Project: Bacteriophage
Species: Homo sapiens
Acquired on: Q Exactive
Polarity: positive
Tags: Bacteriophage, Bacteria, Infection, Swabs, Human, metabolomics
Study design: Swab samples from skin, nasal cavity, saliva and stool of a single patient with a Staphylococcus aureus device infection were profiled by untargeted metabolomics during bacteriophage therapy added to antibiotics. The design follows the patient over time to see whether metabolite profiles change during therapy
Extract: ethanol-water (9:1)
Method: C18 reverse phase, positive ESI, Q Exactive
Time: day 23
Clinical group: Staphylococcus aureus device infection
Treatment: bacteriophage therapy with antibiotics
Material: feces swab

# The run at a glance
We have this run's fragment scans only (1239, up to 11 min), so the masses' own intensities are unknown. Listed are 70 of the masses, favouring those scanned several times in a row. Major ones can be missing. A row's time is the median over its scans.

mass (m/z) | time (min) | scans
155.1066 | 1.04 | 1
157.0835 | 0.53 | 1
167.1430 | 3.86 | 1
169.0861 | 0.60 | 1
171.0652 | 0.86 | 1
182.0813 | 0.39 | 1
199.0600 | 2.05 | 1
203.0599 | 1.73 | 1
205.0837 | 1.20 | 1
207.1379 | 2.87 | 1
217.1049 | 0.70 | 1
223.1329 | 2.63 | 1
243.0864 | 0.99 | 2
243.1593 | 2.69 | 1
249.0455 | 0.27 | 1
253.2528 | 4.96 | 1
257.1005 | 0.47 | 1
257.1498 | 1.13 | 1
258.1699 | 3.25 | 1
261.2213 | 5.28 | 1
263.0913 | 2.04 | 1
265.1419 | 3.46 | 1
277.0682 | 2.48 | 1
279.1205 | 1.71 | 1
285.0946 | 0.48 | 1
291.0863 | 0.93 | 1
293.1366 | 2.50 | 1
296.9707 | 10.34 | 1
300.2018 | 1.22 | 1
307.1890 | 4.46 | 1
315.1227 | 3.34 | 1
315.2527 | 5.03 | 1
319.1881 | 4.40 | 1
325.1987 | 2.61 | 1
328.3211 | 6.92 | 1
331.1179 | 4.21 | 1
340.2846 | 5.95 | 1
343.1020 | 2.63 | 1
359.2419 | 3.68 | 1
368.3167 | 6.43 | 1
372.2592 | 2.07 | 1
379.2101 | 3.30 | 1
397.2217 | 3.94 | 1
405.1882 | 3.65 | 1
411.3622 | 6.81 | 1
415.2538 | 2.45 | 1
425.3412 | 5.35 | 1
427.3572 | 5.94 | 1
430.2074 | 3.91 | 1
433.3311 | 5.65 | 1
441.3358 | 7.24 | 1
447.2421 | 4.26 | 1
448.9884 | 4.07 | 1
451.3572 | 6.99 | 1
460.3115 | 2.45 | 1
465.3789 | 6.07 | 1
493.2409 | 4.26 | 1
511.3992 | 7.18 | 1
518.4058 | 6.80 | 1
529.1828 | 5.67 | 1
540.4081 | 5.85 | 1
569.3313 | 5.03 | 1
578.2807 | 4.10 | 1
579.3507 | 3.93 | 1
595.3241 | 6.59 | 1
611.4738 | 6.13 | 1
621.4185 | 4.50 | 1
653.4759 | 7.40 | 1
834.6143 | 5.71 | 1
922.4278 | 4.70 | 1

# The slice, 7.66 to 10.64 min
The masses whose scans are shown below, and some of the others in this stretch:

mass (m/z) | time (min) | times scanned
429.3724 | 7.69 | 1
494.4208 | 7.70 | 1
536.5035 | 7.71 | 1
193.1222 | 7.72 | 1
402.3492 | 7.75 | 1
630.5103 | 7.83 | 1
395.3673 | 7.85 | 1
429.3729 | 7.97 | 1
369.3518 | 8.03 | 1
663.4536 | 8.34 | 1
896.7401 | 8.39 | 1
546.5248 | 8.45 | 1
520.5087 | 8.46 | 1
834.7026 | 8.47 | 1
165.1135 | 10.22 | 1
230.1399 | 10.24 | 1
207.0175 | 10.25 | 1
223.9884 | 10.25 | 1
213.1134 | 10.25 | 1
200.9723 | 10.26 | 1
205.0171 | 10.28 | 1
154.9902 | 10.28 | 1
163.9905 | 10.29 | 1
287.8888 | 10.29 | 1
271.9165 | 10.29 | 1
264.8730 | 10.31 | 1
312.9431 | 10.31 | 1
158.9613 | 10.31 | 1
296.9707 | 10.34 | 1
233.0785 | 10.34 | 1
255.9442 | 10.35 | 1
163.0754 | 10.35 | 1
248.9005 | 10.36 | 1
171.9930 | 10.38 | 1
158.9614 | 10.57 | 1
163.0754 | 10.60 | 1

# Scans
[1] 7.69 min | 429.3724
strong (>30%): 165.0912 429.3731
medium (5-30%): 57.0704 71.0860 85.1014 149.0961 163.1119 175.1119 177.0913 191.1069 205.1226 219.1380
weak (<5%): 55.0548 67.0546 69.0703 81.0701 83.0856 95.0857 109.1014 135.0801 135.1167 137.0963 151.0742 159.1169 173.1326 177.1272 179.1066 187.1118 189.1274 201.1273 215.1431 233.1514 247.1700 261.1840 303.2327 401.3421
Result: Ion formula C29H49O2+; adduct and structure open. Class: Prenol lipids.
Annotated peaks:
57.0704 = C4H9+
71.0860 = C5H11+
81.0701 = C6H9+
85.1014 = C6H13+
95.0857 = C7H11+
149.0961 = C10H13O+
163.1119 = C11H15O+
165.0912 = C10H13O2+
175.1119 = C12H15O+
177.0913 = C11H13O2+
191.1069 = C12H15O2+
205.1226 = C13H17O2+
219.1380 = C14H19O2+
429.3731 = C29H49O2+ precursor

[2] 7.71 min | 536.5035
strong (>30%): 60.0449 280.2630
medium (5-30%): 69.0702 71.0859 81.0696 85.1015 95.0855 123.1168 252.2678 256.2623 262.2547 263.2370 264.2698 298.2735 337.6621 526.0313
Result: Ion formula C34H66NO3+; adduct and structure open.
Annotated peaks:
60.0449 = C2H6NO+
69.0702 = C5H9+
71.0859 = C5H11+
81.0696 = C6H9+
85.1015 = C6H13+
95.0855 = C7H11+
123.1168 = C9H15+
252.2678 = C17H34N+
263.2370 = C18H31O+
280.2630 = C18H34NO+
298.2735 = C18H36NO2+

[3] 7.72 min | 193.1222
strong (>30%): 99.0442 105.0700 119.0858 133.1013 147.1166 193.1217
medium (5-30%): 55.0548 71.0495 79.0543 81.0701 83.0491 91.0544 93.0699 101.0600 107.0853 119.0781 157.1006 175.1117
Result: Ion formula C12H17O2+; adduct and structure open.
Annotated peaks:
55.0548 = C4H7+
71.0495 = C4H7O+
79.0543 = C6H7+
81.0701 = C6H9+
83.0491 = C5H7O+
91.0544 = C7H7+
93.0699 = C7H9+
99.0442 = C5H7O2+ loss of C7H10
101.0600 = C5H9O2+ loss of C7H8
105.0700 = C8H9+ loss of C4H8O2
107.0853 = C8H11+ loss of C4H6O2
119.0858 = C9H11+ loss of C3H6O2
133.1013 = C10H13+ loss of C2H4O2
147.1166 = C11H15+ loss of CH2O2
157.1006 = C12H13+ loss of 2 H2O
175.1117 = C12H15O+ loss of H2O
193.1217 = C12H17O2+ precursor

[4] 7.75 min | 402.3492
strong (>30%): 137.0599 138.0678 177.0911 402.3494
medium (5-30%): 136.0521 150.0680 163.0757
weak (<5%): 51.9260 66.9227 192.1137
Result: Fragments with one fitting formula: 137.0599 C8H9O2+. Tentative formulas, best first: C23H49NO2P+, score 0.13. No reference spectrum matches.

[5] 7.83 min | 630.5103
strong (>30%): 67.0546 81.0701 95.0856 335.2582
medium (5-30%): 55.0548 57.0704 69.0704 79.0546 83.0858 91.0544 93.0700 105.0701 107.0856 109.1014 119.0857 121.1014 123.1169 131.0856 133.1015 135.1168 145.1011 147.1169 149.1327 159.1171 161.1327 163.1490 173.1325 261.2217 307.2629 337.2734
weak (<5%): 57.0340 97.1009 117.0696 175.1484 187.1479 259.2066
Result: Best ion formula, uncertain: C39H68NO5+.
Annotated peaks:
55.0548 = C4H7+
57.0704 = C4H9+
67.0546 = C5H7+
69.0704 = C5H9+
79.0546 = C6H7+
81.0701 = C6H9+
83.0858 = C6H11+
91.0544 = C7H7+
93.0700 = C7H9+
95.0856 = C7H11+
105.0701 = C8H9+
107.0856 = C8H11+
109.1014 = C8H13+
119.0857 = C9H11+
121.1014 = C9H13+
123.1169 = C9H15+
131.0856 = C10H11+
133.1015 = C10H13+
135.1168 = C10H15+
145.1011 = C11H13+
147.1169 = C11H15+
149.1327 = C11H17+
159.1171 = C12H15+
161.1327 = C12H17+
163.1490 = C12H19+
173.1325 = C13H17+
175.1484 = C13H19+
187.1479 = C14H19+
259.2066 = C18H27O+
261.2217 = C18H29O+
307.2629 = C20H35O2+
335.2582 = C21H35O3+
337.2734 = C21H37O3+

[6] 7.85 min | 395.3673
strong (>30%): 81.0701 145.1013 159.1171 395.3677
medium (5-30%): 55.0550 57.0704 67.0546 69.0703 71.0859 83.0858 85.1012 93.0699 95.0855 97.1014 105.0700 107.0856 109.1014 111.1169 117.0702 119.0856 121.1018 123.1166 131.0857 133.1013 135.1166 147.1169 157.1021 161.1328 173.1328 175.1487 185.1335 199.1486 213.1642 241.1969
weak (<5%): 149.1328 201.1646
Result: Ion formula C29H47+; adduct and structure open. Class: Steroids and steroid derivatives.
Annotated peaks:
55.0550 = C4H7+
57.0704 = C4H9+
67.0546 = C5H7+
69.0703 = C5H9+
71.0859 = C5H11+
81.0701 = C6H9+
83.0858 = C6H11+
85.1012 = C6H13+
93.0699 = C7H9+
95.0855 = C7H11+
97.1014 = C7H13+
105.0700 = C8H9+
107.0856 = C8H11+
109.1014 = C8H13+
111.1169 = C8H15+
117.0702 = C9H9+
119.0856 = C9H11+
121.1018 = C9H13+
123.1166 = C9H15+
131.0857 = C10H11+
133.1013 = C10H13+
135.1166 = C10H15+
145.1013 = C11H13+
147.1169 = C11H15+
149.1328 = C11H17+
157.1021 = C12H13+
159.1171 = C12H15+
161.1328 = C12H17+
173.1328 = C13H17+
175.1487 = C13H19+
185.1335 = C14H17+
199.1486 = C15H19+
201.1646 = C15H21+
213.1642 = C16H21+
395.3677 = C29H47+ precursor

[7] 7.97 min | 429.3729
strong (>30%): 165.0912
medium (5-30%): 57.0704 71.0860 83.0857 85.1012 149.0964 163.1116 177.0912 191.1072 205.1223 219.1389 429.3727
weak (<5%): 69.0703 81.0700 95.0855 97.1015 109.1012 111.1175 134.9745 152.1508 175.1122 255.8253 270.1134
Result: Ion formula C29H49O2+; adduct and structure open. Class: Prenol lipids.
Possible structures (probability):
Cc1c(C)c2c(c(C)c1O)C=CC(C)(CCCC(C)CCCC(C)CCCC(C)C)O2 as [M+H]+: 0.12
Tocopherylquinone, CC1=C(C)C(=O)C(CCC(C)(O)CCCC(C)CCCC(C)CCCC(C)C)=C(C)C1=O as [M+H-H2O]+: 0.09
Cc1c(C)c2c(c(C)c1O)CCC(C)(CCCC(C)CCCC(C)CCCC(C)(C)O)O2 as [M+H-H2O]+: 0.04
13-hydroxy-alpha-tocopherol, Cc1c(C)c2c(c(C)c1O)CCC(C)(CCCC(C)CCCC(C)CCCC(C)CO)O2 as [M+H-H2O]+: 0.03
something else: 0.72
Annotated peaks:
57.0704 = C4H9+
69.0703 = C5H9+
71.0860 = C5H11+
83.0857 = C6H11+
85.1012 = C6H13+
149.0964 = C10H13O+
163.1116 = C11H15O+
165.0912 = C10H13O2+
175.1122 = C12H15O+
177.0912 = C11H13O2+
191.1072 = C12H15O2+
205.1223 = C13H17O2+
219.1389 = C14H19O2+
429.3727 = C29H49O2+ precursor

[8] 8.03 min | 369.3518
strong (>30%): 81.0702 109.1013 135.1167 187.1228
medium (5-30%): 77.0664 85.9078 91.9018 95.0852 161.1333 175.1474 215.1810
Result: Ion formula C27H45+; adduct and structure open. Class: Steroids and steroid derivatives. This scan alone may not settle the call.
Possible structures (probability):
Cholestan-3-One, CC(C)CCCC(C)C1CCC2C3CCC4CC(=O)CCC4(C)C3CCC12C as [M+H-H2O]+: 0.16
5-beta-cholestan-3-beta,6-beta-diol, CC(C)CCCC(C)C1CCC2C3CC(O)C4CC(O)CCC4(C)C3CCC12C as [M+H-2H2O]+: 0.06
5beta-cholestane-3alpha,7alpha-diol, CC(C)CCCC(C)C1CCC2C3C(O)CC4CC(O)CCC4(C)C3CCC12C as [M+H-2H2O]+: 0.06
5alpha-Hydroxycholesterol, CC(C)CCCC(C)C1CCC2C3CCC4(O)CC(O)CCC4(C)C3CCC12C as [M+H-2H2O]+: 0.05
CC(C)CCCC(C)C1CCC2C3CCC4CC(O)CC(O)C4(C)C3CCC12C as [M+H-2H2O]+: 0.05
something else: 0.62
Annotated peaks:
81.0702 = C6H9+
95.0852 = C7H11+
109.1013 = C8H13+
135.1167 = C10H15+
161.1333 = C12H17+
175.1474 = C13H19+

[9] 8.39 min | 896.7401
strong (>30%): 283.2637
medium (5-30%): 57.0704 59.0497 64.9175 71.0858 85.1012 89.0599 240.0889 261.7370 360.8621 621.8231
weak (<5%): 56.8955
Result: Fragments with one fitting formula: 89.0599 C4H9O2+, 85.1012 C6H13+, 71.0858 C5H11+, 59.0497 C3H7O+, 57.0704 C4H9+. No formula scored well. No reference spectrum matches.

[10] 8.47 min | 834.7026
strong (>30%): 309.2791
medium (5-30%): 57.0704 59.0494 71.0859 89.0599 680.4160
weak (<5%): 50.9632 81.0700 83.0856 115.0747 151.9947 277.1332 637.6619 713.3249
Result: Fragments with one fitting formula: 89.0599 C4H9O2+, 71.0859 C5H11+, 59.0494 C3H7O+, 57.0704 C4H9+. No formula scored well. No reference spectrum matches.

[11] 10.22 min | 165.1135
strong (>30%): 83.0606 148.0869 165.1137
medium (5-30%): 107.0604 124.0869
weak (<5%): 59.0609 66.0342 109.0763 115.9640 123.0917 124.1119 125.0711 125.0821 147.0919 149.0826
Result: Ion formula C8H13N4+; adduct and structure open.
Annotated peaks:
59.0609 = C2H7N2+
66.0342 = C4H4N+ loss of C4H9N3
83.0606 = C4H7N2+ loss of C4H6N2
107.0604 = C6H7N2+ loss of C2H6N2
123.0917 = C7H11N2+ loss of CH2N2
124.0869 = C6H10N3+ loss of C2H3N
148.0869 = C8H10N3+ loss of NH3
165.1137 = C8H13N4+ precursor

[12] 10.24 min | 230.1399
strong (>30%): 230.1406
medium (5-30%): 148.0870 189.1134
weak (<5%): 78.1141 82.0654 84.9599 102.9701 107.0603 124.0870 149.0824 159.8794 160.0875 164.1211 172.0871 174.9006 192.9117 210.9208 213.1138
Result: Best ion formula, uncertain: C12H16N5+.
Annotated peaks:
82.0654 = C5H8N+
107.0603 = C6H7N2+
124.0870 = C6H10N3+
148.0870 = C8H10N3+ loss of C4H6N2
172.0871 = C10H10N3+ loss of C2H6N2
189.1134 = C10H13N4+ loss of C2H3N
213.1138 = C12H13N4+ loss of NH3
230.1406 = C12H16N5+ precursor

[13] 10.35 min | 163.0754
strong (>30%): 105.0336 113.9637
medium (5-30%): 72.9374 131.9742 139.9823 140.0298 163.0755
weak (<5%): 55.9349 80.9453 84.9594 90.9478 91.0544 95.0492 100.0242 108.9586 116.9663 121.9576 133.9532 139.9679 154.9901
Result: Ion formula C10H11O2+; adduct and structure open.
Annotated peaks:
105.0336 = C7H5O+ loss of C3H6O
163.0755 = C10H11O2+ precursor

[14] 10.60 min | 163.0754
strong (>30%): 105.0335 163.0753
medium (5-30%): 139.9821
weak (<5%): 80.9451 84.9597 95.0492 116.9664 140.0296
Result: Ion formula C10H11O2+; adduct and structure open.
Possible structures for C10H10O2 [M+H]+ (probability):
Allyl benzoate, C=CCOC(=O)c1ccccc1: 0.30
Benzoylacetone, CC(=O)CC(=O)c1ccccc1: 0.17
something else: 0.53
Annotated peaks:
105.0335 = C7H5O+ loss of C3H6O
163.0753 = C10H11O2+ precursor

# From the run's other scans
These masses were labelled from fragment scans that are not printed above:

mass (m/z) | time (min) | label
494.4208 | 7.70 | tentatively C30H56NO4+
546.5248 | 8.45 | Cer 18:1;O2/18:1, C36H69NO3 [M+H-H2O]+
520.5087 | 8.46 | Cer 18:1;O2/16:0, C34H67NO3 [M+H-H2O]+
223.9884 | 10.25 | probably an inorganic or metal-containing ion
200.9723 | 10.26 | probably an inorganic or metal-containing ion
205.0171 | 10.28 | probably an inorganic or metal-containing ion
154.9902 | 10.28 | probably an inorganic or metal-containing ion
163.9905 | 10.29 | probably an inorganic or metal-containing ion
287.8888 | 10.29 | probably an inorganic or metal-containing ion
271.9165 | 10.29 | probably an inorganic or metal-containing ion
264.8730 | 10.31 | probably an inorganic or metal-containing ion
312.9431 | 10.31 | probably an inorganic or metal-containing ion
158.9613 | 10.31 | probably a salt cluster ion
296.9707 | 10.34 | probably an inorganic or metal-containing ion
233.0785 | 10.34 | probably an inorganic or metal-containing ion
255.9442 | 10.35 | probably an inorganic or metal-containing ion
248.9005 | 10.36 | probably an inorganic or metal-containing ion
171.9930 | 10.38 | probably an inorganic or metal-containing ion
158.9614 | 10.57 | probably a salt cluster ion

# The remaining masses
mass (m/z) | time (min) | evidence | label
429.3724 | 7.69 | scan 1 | C29H49O2+
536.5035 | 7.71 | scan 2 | C34H66NO3+
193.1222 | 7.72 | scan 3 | C12H17O2+
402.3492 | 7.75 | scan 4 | not assigned
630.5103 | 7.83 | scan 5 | tentatively C39H68NO5+
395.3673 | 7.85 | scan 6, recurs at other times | C29H47+ (perhaps background, or a peak's tail)
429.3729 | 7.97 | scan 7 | C29H49O2+
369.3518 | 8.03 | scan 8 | probably C27H45+
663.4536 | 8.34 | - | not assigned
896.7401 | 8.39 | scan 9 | not assigned
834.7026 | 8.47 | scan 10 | not assigned
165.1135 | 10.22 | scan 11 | C8H13N4+
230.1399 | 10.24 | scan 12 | tentatively C12H16N5+
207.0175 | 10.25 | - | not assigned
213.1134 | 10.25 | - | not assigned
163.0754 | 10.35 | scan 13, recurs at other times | C10H11O2+ (perhaps background, or a peak's tail)
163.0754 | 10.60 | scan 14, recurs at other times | C10H11O2+ (perhaps background, or a peak's tail)